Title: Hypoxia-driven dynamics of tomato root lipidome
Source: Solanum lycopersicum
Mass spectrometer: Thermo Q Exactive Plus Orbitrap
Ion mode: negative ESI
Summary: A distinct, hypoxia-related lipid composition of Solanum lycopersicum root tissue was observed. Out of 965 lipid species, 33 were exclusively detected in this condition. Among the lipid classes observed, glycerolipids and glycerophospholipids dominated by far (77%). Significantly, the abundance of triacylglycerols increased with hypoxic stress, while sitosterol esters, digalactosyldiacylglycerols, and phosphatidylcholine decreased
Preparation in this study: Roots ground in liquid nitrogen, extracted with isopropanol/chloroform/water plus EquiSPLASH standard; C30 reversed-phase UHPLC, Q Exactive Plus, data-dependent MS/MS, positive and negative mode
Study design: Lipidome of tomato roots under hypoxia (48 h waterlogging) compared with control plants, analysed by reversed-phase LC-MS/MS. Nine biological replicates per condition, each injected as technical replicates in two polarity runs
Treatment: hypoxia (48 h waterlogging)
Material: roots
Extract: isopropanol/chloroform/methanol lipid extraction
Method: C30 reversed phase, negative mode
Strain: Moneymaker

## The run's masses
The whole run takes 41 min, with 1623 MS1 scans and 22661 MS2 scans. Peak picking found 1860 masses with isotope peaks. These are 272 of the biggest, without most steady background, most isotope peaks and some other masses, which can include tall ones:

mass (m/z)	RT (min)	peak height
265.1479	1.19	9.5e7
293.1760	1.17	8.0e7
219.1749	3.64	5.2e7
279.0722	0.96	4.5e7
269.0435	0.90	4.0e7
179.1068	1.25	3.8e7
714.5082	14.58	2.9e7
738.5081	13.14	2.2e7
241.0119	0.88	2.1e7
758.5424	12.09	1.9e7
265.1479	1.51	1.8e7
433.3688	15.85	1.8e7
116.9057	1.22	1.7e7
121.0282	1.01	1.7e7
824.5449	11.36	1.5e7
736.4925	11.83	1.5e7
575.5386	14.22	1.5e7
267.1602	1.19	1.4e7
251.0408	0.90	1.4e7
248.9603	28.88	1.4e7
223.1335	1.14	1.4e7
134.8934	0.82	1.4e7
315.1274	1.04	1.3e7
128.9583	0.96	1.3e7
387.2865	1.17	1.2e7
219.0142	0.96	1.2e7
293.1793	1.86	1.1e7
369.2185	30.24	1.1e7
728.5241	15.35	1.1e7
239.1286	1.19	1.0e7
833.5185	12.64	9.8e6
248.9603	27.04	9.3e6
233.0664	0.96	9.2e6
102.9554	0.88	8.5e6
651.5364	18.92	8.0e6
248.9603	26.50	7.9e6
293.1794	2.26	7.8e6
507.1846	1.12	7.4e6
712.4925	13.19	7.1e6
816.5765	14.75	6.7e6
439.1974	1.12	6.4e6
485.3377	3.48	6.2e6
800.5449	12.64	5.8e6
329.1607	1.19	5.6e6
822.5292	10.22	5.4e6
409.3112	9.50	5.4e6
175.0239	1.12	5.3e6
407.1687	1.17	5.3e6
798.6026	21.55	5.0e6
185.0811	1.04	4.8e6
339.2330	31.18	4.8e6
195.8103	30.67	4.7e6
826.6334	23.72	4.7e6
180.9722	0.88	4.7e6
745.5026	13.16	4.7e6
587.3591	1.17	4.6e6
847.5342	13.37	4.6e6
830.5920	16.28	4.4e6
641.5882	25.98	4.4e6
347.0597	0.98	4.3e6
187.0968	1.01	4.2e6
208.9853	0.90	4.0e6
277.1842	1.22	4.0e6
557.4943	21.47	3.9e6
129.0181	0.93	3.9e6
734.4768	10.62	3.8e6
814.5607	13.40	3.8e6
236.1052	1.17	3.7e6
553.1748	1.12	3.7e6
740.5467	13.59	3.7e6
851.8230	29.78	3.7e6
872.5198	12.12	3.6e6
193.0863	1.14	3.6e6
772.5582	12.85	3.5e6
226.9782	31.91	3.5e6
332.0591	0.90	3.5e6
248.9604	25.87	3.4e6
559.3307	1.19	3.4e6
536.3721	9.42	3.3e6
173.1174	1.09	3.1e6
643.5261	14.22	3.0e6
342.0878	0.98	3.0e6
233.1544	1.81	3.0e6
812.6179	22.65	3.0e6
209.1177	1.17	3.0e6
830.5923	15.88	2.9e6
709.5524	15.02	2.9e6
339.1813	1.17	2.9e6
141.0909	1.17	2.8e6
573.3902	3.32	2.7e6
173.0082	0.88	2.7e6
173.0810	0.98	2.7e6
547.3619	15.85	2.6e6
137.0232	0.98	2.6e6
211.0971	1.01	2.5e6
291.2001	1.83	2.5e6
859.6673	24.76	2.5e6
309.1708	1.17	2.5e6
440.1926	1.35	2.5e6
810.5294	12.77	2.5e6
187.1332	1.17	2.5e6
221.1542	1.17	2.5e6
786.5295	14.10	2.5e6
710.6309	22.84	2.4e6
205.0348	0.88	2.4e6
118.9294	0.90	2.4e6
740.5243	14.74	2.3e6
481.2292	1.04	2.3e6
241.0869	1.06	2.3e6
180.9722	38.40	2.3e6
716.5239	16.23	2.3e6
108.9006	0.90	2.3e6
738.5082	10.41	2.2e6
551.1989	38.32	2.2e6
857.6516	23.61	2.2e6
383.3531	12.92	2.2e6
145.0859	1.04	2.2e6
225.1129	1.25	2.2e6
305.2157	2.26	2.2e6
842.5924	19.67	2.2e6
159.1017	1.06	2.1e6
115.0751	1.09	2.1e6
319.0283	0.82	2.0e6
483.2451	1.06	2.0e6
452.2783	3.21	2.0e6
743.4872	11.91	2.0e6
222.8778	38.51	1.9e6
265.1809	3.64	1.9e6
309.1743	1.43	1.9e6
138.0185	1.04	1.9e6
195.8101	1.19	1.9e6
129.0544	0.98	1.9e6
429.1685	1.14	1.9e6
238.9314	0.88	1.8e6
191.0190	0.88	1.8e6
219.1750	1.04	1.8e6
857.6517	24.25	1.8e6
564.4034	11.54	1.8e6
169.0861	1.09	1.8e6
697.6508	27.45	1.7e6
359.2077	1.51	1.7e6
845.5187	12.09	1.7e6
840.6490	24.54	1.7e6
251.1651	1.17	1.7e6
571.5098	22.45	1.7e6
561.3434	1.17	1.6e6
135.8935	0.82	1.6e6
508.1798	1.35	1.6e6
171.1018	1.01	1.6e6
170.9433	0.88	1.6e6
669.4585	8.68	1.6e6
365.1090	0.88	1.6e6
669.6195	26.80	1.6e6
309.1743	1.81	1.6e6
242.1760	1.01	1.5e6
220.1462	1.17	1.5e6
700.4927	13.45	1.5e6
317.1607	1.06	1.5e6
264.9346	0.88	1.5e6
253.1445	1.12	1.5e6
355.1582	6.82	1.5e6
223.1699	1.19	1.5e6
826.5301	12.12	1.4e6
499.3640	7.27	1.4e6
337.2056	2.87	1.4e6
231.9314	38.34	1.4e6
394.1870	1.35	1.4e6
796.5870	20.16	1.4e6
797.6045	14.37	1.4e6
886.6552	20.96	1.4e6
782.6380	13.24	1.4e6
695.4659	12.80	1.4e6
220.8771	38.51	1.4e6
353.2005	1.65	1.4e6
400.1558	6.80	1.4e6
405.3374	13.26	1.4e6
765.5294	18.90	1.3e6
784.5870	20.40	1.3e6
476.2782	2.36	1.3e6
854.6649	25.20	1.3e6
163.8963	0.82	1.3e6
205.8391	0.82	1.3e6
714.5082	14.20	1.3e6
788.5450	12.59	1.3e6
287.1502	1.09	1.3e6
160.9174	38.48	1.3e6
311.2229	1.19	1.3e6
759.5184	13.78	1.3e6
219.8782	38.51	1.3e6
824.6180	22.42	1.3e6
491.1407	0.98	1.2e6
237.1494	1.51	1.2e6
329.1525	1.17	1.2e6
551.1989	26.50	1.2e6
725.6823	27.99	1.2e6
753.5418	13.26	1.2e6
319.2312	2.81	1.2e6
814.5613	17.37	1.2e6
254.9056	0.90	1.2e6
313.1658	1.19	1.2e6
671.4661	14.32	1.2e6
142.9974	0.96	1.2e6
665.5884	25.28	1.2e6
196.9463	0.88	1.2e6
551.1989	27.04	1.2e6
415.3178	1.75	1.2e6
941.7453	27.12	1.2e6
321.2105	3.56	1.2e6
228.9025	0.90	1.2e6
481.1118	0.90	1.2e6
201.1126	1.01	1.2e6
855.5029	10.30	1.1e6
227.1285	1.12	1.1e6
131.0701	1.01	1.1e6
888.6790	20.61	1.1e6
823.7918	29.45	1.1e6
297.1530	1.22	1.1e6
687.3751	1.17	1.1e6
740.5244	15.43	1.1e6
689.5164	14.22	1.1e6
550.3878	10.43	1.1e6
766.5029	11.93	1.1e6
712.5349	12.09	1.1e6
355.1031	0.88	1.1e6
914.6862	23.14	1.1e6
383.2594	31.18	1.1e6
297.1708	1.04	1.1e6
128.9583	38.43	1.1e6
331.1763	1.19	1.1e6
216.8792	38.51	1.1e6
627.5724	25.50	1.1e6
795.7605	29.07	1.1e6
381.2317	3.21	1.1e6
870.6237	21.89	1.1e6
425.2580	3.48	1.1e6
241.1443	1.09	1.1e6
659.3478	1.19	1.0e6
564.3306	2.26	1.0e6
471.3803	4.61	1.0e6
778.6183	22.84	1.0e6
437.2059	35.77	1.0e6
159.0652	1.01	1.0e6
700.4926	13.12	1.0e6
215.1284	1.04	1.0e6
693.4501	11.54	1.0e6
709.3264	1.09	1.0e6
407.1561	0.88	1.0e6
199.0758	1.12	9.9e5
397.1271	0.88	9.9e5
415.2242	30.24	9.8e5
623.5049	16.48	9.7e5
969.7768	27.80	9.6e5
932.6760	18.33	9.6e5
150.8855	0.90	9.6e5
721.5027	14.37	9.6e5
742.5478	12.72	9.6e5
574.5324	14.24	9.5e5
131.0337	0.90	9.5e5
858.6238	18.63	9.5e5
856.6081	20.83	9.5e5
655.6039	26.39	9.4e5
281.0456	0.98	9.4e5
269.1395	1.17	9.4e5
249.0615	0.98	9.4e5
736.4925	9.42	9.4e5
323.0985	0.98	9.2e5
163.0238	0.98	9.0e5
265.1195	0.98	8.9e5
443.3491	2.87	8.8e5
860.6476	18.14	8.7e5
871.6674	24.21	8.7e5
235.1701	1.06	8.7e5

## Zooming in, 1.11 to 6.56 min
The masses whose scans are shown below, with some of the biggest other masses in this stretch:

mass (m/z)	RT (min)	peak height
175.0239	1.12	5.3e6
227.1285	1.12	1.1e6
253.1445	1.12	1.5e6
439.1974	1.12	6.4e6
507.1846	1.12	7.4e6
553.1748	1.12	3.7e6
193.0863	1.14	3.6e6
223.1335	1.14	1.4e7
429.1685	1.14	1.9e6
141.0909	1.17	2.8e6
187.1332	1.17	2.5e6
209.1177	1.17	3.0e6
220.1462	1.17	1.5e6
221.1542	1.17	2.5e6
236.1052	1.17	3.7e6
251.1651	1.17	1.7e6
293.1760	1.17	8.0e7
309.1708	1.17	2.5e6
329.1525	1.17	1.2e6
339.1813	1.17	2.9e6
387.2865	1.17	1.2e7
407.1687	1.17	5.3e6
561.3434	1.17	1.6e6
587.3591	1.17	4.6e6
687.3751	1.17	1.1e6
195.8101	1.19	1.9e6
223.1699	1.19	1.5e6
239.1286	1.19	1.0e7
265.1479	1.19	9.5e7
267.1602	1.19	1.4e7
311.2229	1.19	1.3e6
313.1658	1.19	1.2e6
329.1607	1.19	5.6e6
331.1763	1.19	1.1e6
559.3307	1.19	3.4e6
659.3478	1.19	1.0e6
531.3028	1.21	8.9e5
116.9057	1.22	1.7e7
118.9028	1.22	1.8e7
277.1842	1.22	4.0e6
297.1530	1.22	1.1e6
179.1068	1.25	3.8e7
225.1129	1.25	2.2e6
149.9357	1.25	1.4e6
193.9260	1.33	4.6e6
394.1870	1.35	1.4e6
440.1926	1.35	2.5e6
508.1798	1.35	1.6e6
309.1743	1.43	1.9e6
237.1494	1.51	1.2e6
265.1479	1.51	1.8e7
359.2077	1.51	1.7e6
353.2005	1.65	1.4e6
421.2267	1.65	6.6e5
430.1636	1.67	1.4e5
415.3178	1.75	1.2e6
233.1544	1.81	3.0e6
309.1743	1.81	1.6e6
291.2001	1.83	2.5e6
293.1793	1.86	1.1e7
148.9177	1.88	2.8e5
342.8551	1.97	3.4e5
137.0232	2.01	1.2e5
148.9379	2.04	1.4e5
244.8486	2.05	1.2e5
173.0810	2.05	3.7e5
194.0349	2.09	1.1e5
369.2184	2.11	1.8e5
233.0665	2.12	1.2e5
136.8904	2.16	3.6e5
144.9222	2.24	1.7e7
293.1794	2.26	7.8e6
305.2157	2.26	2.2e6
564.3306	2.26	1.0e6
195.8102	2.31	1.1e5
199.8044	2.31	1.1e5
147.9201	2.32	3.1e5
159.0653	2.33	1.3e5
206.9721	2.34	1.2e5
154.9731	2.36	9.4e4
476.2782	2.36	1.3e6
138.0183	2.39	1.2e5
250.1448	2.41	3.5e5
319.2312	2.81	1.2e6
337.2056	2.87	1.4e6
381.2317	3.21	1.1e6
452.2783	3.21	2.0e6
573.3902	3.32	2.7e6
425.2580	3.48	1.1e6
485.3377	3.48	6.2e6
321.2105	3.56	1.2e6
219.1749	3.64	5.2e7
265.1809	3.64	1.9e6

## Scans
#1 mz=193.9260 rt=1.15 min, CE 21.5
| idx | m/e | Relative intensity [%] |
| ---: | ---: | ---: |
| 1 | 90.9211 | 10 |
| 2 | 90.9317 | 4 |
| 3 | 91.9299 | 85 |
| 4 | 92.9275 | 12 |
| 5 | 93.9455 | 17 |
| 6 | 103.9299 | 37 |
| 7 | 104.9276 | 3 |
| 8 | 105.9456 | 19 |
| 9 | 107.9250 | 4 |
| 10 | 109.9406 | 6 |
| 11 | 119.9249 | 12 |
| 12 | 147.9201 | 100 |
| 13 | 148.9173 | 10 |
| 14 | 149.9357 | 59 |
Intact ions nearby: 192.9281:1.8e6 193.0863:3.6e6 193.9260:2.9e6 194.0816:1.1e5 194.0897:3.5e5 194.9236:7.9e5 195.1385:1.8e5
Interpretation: Likely inorganic or metal-containing ion. (p = 0.80)

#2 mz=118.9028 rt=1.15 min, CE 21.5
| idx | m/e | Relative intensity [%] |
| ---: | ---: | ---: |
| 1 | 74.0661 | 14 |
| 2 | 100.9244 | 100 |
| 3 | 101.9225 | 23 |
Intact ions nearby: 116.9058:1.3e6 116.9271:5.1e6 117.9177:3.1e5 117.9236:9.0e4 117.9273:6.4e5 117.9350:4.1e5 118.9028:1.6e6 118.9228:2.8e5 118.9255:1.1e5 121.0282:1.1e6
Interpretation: Likely inorganic or metal-containing ion. A better scan would help confirm this. (p = 0.78)

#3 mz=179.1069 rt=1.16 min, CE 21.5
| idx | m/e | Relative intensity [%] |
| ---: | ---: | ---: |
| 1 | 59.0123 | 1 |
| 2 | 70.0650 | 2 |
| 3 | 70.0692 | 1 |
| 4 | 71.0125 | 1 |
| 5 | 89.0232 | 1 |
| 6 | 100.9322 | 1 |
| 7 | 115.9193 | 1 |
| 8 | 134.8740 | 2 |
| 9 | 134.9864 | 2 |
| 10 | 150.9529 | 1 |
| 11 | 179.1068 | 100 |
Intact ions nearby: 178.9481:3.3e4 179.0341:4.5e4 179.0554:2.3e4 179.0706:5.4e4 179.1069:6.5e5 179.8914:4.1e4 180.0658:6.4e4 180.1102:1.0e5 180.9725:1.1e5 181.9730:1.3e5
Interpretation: Likely inorganic or metal-containing ion. (p = 0.80)

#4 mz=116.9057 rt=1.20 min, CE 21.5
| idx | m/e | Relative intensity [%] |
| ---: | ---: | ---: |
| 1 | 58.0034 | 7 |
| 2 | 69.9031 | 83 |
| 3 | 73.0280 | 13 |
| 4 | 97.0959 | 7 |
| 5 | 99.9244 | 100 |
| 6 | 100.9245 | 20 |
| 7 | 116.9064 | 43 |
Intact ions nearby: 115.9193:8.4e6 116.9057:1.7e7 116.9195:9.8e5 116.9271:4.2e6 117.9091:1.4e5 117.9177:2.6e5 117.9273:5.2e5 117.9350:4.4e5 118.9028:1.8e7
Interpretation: Likely inorganic or metal-containing ion. (p = 0.80)

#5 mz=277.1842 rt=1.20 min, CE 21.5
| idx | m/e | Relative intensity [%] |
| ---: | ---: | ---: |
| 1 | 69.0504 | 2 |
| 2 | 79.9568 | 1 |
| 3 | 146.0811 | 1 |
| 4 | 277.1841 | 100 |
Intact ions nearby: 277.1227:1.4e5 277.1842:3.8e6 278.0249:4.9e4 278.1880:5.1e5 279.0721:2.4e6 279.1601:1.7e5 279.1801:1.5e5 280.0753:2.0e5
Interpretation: Best ion formula, uncertain: C14H29O3S-. A better scan would help confirm this.

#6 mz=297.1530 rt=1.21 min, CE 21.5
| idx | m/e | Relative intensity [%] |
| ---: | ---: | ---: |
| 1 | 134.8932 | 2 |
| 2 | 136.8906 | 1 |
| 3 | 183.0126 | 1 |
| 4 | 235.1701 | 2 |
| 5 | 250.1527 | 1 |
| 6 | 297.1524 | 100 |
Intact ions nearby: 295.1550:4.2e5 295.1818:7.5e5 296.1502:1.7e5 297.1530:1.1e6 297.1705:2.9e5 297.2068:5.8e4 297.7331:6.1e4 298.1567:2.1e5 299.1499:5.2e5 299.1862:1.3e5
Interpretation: Best ion formula, uncertain: C16H25O3S-.

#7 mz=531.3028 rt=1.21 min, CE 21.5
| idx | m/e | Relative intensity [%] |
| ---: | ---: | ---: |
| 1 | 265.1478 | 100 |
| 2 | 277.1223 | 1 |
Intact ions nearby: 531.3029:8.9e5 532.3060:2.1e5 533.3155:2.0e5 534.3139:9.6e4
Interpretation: Ion formula C24H51O8S2-; adduct and structure open. (p = 0.90). Likely class: Organic sulfuric acids and derivatives. Another ion of the same compound would help confirm this.
Assigned peaks:
265.1478: C12H25O4S-

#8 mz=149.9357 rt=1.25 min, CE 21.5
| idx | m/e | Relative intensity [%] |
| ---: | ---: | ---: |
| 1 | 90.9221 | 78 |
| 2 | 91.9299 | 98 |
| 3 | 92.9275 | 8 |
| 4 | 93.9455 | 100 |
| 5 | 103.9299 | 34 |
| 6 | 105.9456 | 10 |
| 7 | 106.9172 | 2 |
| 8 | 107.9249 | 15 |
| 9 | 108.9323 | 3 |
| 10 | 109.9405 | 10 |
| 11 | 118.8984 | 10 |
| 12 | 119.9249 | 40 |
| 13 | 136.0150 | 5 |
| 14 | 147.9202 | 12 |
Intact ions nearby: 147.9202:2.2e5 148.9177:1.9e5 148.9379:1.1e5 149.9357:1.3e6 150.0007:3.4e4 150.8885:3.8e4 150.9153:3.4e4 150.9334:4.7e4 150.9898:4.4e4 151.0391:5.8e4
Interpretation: Likely inorganic or metal-containing ion. (p = 0.80)

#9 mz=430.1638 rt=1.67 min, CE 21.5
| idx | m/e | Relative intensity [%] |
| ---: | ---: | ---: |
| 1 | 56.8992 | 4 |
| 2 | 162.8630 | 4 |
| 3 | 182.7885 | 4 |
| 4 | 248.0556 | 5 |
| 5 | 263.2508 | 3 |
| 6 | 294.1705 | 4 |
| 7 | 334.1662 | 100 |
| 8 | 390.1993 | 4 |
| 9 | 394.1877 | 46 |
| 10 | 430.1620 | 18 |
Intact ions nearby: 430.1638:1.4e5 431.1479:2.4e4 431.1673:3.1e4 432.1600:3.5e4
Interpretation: Best ion formula, uncertain: C20H29ClNO7-. Another ion of the same compound would help confirm this. (p = 0.76).
Assigned peaks:
294.1705: C16H24NO4- (C4H5ClO3 lost)
334.1662: C18H24NO5- (C2H5ClO2 lost)
394.1877: C20H28NO7- (HCl lost)
430.1620: C20H29ClNO7- precursor

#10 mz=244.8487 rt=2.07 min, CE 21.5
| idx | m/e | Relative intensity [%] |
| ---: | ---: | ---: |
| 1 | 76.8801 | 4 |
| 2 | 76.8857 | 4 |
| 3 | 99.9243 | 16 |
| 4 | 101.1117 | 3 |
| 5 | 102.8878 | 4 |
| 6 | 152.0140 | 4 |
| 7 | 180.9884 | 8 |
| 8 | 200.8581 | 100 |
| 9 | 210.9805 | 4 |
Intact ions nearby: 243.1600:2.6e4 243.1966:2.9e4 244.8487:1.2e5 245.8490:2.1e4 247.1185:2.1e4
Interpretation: Likely inorganic or metal-containing ion. A better scan would help confirm this. (p = 0.78)

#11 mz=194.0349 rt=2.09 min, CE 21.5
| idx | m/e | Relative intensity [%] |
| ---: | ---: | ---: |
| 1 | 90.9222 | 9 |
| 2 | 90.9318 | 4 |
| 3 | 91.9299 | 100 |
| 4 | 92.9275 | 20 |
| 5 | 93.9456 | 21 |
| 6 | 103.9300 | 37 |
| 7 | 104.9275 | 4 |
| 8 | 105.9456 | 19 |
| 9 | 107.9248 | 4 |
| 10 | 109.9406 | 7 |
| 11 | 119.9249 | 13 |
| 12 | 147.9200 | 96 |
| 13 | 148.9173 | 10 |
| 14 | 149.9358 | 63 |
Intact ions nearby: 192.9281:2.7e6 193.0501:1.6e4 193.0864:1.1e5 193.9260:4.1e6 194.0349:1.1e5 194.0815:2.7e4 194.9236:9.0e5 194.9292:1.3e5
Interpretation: Likely inorganic or metal-containing ion. (p = 0.80) The spectrum may be mixed.

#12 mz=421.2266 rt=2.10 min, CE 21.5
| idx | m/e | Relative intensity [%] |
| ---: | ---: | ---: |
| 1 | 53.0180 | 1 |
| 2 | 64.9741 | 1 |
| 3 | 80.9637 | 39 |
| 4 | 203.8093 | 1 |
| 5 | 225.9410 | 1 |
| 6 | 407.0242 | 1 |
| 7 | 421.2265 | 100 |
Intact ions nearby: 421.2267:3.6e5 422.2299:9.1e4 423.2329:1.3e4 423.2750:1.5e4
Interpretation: Ion C20H37O7S-, likely [M-H]- of C20H38O7S; structure open.

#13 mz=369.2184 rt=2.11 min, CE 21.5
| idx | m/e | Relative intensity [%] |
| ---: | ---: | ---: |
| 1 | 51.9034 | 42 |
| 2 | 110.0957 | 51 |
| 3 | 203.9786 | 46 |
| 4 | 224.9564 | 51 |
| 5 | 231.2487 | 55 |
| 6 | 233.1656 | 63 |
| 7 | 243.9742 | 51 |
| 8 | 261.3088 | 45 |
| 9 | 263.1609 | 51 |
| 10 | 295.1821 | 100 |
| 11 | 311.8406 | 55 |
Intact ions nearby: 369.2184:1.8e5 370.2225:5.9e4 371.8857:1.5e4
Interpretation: Best ion formula, uncertain: C22H29N2O3-. A better scan would help confirm this. Some main peaks are unassigned, so the spectrum may be mixed.

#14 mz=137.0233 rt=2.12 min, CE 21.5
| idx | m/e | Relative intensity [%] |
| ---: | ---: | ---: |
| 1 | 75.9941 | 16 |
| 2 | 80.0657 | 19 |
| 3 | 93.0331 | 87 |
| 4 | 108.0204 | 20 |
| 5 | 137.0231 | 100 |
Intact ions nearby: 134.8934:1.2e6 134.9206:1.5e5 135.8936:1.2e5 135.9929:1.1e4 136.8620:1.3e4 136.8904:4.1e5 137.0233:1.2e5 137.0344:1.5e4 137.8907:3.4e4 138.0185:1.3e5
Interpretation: Likely inorganic or metal-containing ion. A better scan would help confirm this. (p = 0.78) The spectrum may be mixed.

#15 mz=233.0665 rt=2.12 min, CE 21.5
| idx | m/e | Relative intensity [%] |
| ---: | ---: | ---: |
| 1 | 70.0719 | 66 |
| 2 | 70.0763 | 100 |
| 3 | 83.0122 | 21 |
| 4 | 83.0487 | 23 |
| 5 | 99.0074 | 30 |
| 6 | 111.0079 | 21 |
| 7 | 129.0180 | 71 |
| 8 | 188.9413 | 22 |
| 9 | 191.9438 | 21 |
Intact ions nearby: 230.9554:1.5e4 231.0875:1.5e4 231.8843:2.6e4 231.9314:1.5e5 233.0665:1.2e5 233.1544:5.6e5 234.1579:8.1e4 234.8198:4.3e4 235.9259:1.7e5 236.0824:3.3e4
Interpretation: Best ion formula, uncertain: C9H13O7-. A better scan would help confirm this. The spectrum may be mixed.

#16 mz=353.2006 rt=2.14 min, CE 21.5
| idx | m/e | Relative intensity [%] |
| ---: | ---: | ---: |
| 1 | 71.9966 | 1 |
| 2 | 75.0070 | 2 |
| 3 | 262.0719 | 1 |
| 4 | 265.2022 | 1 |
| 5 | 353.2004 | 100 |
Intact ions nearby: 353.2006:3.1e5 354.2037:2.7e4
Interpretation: Best ion formula, uncertain: C16H33O6S-. Another ion of the same compound would help confirm this.

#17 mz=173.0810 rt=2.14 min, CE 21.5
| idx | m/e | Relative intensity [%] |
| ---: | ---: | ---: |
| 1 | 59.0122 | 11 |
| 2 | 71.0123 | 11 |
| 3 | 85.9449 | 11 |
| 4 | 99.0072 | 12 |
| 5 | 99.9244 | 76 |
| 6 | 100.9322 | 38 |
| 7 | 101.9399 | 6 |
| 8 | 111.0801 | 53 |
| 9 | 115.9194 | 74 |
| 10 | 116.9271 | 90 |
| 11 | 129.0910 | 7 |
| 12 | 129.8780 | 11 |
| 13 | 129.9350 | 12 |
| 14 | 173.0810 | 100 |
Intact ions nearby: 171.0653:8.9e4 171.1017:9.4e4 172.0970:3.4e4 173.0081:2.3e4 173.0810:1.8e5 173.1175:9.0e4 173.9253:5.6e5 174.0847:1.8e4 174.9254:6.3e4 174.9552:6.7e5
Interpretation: Likely inorganic or metal-containing ion. (p = 0.80)

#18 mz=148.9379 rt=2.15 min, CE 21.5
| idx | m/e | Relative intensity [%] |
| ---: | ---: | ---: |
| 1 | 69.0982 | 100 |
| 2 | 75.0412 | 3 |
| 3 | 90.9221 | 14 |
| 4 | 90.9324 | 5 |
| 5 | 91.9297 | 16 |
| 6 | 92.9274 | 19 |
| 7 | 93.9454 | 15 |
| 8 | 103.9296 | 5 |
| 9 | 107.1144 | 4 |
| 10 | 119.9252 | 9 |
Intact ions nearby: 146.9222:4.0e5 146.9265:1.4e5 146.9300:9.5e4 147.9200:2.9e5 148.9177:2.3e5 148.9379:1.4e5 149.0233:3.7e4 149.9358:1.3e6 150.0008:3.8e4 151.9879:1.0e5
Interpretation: Likely inorganic or metal-containing ion. (p = 0.80) The spectrum may be mixed.

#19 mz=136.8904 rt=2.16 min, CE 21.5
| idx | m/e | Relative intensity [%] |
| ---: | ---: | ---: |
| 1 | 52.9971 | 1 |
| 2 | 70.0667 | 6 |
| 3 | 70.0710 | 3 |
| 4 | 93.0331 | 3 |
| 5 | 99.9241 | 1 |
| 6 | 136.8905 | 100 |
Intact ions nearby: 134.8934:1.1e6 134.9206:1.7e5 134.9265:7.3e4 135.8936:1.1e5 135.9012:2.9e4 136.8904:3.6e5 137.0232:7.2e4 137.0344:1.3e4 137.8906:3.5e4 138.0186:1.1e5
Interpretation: Likely inorganic or metal-containing ion. A better scan would help confirm this. (p = 0.78)

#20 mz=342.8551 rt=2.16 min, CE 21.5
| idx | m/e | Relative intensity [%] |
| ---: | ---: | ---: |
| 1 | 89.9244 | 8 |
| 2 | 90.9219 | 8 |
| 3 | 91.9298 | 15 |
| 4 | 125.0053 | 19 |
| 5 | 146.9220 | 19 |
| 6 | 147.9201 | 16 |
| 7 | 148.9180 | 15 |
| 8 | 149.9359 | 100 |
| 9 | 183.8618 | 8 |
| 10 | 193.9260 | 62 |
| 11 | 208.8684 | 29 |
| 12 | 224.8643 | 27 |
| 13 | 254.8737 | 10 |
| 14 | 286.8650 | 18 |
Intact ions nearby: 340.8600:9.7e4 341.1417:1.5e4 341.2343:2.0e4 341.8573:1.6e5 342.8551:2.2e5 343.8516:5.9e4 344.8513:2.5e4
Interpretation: Likely inorganic or metal-containing ion. (p = 0.80)

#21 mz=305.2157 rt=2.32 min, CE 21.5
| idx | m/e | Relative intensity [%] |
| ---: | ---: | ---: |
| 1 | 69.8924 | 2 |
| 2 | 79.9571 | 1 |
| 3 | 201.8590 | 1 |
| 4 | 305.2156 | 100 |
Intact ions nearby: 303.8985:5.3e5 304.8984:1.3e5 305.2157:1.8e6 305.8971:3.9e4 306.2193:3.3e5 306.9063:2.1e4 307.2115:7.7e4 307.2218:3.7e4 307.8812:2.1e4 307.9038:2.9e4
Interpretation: Ion formula C16H33O3S-; adduct and structure open. A better scan would help confirm this.

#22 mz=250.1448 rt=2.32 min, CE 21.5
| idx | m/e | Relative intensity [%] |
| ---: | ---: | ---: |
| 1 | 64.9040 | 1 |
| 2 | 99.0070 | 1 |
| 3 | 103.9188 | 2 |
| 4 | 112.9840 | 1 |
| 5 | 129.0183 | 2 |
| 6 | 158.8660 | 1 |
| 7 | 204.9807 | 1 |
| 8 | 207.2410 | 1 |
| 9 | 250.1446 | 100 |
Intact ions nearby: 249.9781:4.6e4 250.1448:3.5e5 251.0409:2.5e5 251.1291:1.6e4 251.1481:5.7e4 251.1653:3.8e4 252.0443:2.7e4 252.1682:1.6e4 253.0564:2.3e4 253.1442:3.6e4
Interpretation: Likely inorganic or metal-containing ion. A better scan would help confirm this. (p = 0.78)

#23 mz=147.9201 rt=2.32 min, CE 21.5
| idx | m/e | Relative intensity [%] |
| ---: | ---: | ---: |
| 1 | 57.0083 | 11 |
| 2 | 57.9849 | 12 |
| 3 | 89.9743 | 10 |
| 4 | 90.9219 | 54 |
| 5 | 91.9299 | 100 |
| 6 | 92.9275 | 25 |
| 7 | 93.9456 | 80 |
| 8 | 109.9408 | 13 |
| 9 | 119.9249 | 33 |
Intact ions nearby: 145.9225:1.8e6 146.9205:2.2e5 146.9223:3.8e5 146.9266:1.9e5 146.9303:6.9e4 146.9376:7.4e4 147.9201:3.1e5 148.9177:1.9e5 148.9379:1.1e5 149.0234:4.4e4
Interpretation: Likely inorganic or metal-containing ion. (p = 0.80)

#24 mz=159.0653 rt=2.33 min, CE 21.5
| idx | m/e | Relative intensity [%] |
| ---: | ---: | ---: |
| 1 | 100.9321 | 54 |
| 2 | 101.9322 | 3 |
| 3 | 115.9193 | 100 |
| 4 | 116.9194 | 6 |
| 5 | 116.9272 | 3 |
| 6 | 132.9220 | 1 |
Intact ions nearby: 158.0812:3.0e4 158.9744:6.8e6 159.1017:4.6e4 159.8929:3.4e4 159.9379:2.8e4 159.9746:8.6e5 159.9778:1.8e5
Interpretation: Likely inorganic or metal-containing ion. (p = 0.80) The spectrum may be mixed.

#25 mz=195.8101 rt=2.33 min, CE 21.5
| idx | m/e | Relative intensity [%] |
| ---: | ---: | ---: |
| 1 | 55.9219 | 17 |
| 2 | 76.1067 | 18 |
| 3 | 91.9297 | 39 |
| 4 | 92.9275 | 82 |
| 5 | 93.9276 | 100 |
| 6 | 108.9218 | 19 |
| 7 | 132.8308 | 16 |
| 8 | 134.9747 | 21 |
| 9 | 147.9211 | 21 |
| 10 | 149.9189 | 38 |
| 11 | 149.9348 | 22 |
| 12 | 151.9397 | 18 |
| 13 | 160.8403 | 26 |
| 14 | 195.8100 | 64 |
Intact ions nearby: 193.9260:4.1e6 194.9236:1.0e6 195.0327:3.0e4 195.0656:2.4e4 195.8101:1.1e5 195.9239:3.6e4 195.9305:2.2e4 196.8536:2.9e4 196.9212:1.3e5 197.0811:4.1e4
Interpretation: Likely inorganic or metal-containing ion. (p = 0.80)

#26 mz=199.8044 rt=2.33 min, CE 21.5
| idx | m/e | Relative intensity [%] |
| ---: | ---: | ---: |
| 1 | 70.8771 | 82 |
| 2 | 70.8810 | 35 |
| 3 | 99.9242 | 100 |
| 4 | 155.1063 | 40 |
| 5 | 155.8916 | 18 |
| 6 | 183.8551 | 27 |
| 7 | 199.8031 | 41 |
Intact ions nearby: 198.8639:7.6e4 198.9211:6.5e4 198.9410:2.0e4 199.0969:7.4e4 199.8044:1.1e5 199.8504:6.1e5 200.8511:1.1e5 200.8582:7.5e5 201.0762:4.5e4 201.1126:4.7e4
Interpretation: Likely inorganic or metal-containing ion. (p = 0.80) The spectrum may be mixed.

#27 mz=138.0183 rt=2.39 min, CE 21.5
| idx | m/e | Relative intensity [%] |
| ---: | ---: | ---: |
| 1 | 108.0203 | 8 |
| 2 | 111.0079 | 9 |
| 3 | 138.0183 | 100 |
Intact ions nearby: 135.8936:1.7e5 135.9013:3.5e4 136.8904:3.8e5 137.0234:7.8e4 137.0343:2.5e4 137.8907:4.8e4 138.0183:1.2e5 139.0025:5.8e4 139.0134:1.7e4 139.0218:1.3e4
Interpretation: Likely inorganic or metal-containing ion. A better scan would help confirm this. (p = 0.78)

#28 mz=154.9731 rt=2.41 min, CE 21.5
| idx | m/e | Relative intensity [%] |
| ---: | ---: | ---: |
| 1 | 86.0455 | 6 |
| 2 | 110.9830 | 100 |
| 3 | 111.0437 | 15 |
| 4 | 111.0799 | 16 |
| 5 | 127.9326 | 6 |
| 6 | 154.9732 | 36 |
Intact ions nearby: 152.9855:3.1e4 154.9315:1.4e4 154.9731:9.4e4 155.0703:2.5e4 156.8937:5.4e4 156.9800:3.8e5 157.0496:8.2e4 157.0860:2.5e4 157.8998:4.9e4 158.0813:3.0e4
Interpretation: Likely inorganic or metal-containing ion. (p = 0.80)

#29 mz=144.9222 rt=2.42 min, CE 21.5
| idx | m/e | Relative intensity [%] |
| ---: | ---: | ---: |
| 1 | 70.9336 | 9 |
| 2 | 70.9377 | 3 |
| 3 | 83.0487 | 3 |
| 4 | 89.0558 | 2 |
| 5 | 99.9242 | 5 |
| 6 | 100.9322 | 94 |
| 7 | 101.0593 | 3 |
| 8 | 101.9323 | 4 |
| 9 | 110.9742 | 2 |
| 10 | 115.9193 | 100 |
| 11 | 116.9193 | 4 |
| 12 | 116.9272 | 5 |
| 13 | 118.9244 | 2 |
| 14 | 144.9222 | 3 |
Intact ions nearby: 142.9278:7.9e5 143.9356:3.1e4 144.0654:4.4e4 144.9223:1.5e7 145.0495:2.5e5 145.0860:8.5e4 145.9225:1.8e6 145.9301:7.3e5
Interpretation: Likely inorganic or metal-containing ion. (p = 0.80)

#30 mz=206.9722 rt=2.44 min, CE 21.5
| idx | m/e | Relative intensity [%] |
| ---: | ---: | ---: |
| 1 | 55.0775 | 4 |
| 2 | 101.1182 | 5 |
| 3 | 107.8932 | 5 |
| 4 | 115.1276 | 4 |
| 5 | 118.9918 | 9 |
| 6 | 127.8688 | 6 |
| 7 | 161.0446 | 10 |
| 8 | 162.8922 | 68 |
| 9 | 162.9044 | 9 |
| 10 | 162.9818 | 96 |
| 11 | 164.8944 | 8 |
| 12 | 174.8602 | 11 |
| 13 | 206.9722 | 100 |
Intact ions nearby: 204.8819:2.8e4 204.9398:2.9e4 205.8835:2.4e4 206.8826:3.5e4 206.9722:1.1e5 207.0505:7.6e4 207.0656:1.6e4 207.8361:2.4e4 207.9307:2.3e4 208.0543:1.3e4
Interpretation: Likely inorganic or metal-containing ion. (p = 0.80) The spectrum may be mixed.

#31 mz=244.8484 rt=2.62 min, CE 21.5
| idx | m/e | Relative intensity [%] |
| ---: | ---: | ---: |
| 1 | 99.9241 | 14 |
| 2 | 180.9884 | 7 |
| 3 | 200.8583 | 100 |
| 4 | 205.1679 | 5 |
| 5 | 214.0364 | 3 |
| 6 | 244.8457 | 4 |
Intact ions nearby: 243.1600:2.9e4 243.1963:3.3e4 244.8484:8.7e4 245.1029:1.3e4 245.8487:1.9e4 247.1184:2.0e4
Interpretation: Likely inorganic or metal-containing ion. A better scan would help confirm this. (p = 0.78)

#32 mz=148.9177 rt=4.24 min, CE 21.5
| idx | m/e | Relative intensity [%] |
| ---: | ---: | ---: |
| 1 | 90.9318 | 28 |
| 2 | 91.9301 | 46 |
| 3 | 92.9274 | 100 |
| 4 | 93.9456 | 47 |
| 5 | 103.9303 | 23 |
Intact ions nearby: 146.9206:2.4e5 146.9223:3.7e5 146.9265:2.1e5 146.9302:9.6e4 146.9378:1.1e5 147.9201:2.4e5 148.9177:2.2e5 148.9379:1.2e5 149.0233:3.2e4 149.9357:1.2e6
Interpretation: Likely inorganic or metal-containing ion. A better scan would help confirm this. (p = 0.78)

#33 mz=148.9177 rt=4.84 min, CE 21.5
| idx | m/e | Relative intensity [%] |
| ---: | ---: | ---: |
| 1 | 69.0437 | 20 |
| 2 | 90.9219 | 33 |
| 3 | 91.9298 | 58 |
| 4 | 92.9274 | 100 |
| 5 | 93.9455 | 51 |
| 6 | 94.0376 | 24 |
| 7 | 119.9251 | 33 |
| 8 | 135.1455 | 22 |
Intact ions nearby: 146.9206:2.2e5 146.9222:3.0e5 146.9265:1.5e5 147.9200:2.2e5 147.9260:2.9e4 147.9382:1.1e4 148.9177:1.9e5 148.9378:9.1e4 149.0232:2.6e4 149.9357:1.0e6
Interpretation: Likely inorganic or metal-containing ion. (p = 0.80)

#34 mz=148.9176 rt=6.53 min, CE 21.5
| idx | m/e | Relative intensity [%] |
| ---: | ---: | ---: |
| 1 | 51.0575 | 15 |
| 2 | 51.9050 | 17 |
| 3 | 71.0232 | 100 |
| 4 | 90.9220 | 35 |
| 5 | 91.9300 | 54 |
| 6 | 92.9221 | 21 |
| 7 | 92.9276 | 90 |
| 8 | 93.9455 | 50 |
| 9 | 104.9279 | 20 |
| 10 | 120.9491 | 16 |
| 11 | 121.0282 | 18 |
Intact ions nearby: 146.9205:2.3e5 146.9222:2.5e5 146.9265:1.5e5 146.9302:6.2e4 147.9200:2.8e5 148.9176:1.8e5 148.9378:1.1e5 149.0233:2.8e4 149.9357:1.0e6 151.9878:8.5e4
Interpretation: Likely inorganic or metal-containing ion. A better scan would help confirm this. (p = 0.78)

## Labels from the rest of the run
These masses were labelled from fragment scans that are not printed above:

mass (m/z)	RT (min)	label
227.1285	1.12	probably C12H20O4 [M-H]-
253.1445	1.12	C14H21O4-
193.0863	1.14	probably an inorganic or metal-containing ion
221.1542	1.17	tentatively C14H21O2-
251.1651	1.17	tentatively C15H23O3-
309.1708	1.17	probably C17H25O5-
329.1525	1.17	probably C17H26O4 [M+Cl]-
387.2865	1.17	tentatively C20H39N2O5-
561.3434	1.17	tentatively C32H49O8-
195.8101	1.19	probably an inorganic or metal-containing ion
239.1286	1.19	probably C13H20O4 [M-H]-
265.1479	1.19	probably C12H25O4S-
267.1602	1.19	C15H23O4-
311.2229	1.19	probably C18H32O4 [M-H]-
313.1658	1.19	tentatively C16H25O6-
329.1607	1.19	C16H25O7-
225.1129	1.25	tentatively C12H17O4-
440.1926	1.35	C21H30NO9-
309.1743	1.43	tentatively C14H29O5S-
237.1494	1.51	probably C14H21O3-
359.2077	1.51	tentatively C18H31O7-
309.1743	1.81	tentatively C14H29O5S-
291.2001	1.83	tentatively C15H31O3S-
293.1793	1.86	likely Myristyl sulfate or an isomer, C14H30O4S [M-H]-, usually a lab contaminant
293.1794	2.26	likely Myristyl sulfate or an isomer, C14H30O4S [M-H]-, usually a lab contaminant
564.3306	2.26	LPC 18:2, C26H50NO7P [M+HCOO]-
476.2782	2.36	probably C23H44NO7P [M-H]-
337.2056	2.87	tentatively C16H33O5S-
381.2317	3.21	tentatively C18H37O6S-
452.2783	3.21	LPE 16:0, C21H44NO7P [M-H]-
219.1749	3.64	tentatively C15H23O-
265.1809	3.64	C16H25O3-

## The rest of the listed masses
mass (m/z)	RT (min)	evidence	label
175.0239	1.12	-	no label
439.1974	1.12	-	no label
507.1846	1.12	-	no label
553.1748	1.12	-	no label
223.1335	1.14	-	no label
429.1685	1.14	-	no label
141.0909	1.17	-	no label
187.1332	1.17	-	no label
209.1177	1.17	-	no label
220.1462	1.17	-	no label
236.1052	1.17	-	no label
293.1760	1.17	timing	probably [M-H]- of the molecule that gives 329.1525 (C17H26O4)
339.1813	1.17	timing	probably [M+HCOO]- of the molecule that gives 329.1525 (C17H26O4)
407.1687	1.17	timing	probably [M+CF3COO]- of the molecule that gives 329.1525 (C17H26O4)
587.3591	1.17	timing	probably [2M-H]- of the molecule that gives 329.1525 (C17H26O4)
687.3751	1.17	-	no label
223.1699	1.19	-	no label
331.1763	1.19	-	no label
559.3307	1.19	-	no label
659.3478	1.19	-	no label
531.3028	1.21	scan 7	probably C24H51O8S2-
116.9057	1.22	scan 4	probably an inorganic or metal-containing ion
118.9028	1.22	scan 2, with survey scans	probably an isotope peak of 116.9057
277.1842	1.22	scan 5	tentatively C14H29O3S-
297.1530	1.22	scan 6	tentatively C16H25O3S-
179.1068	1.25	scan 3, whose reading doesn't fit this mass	no label
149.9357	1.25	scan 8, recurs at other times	probably an inorganic or metal-containing ion (perhaps background, or a peak's tail)
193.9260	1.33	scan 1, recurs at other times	probably an inorganic or metal-containing ion (perhaps background, or a peak's tail)
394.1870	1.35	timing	probably [M-H]- of the molecule that gives 440.1926 (C20H29NO7)
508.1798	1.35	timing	probably [M+HCOO+HCOONa]- of the molecule that gives 440.1926 (C20H29NO7)
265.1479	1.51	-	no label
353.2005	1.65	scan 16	tentatively C16H33O6S-
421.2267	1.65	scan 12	probably C20H38O7S [M-H]-
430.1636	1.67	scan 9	tentatively C20H29ClNO7-
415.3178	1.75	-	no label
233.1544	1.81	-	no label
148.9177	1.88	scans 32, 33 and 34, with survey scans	probably an isotope peak of 146.9206
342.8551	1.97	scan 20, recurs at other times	probably an inorganic or metal-containing ion (perhaps background, or a peak's tail)
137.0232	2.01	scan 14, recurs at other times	probably an inorganic or metal-containing ion (perhaps background, or a peak's tail)
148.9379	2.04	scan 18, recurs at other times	probably an inorganic or metal-containing ion (perhaps background, or a peak's tail)
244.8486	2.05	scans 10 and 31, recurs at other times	probably an inorganic or metal-containing ion (perhaps background, or a peak's tail)
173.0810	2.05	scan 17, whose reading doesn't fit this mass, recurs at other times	no label (perhaps background, or a peak's tail)
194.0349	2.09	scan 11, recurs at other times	probably an inorganic or metal-containing ion (perhaps background, or a peak's tail)
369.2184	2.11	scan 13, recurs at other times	tentatively C22H29N2O3- (the spectrum may be mixed) (perhaps background, or a peak's tail)
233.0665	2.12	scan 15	tentatively C9H13O7- (the spectrum may be mixed)
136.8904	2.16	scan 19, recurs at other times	probably an inorganic or metal-containing ion (perhaps background, or a peak's tail)
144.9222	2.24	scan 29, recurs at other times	probably an inorganic or metal-containing ion (perhaps background, or a peak's tail)
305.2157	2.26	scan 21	probably C16H33O3S-
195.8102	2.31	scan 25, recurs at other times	probably an inorganic or metal-containing ion (perhaps background, or a peak's tail)
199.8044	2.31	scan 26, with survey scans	probably an isotope peak of 197.8073
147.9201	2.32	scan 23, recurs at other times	probably an inorganic or metal-containing ion (perhaps background, or a peak's tail)
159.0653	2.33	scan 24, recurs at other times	probably an inorganic or metal-containing ion (perhaps background, or a peak's tail)
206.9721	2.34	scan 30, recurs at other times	probably an inorganic or metal-containing ion (perhaps background, or a peak's tail)
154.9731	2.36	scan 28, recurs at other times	probably an inorganic or metal-containing ion (perhaps background, or a peak's tail)
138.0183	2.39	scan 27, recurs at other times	probably an inorganic or metal-containing ion (perhaps background, or a peak's tail)
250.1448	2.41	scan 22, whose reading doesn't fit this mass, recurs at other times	no label (perhaps background, or a peak's tail)
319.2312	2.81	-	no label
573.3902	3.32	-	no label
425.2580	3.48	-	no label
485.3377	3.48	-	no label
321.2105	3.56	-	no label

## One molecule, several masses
- At 1.17 min, 5 masses probably come from one molecule, C17H26O4: 329.1525 [M+Cl]-, 293.1760 [M-H]-, 339.1813 [M+HCOO]-, 407.1687 [M+CF3COO]- and 587.3591 [2M-H]-.
- At 1.35 min, 3 masses probably come from one molecule, C20H29NO7: 440.1926 [M+HCOO]-, 394.1870 [M-H]- and 508.1798 [M+HCOO+HCOONa]-.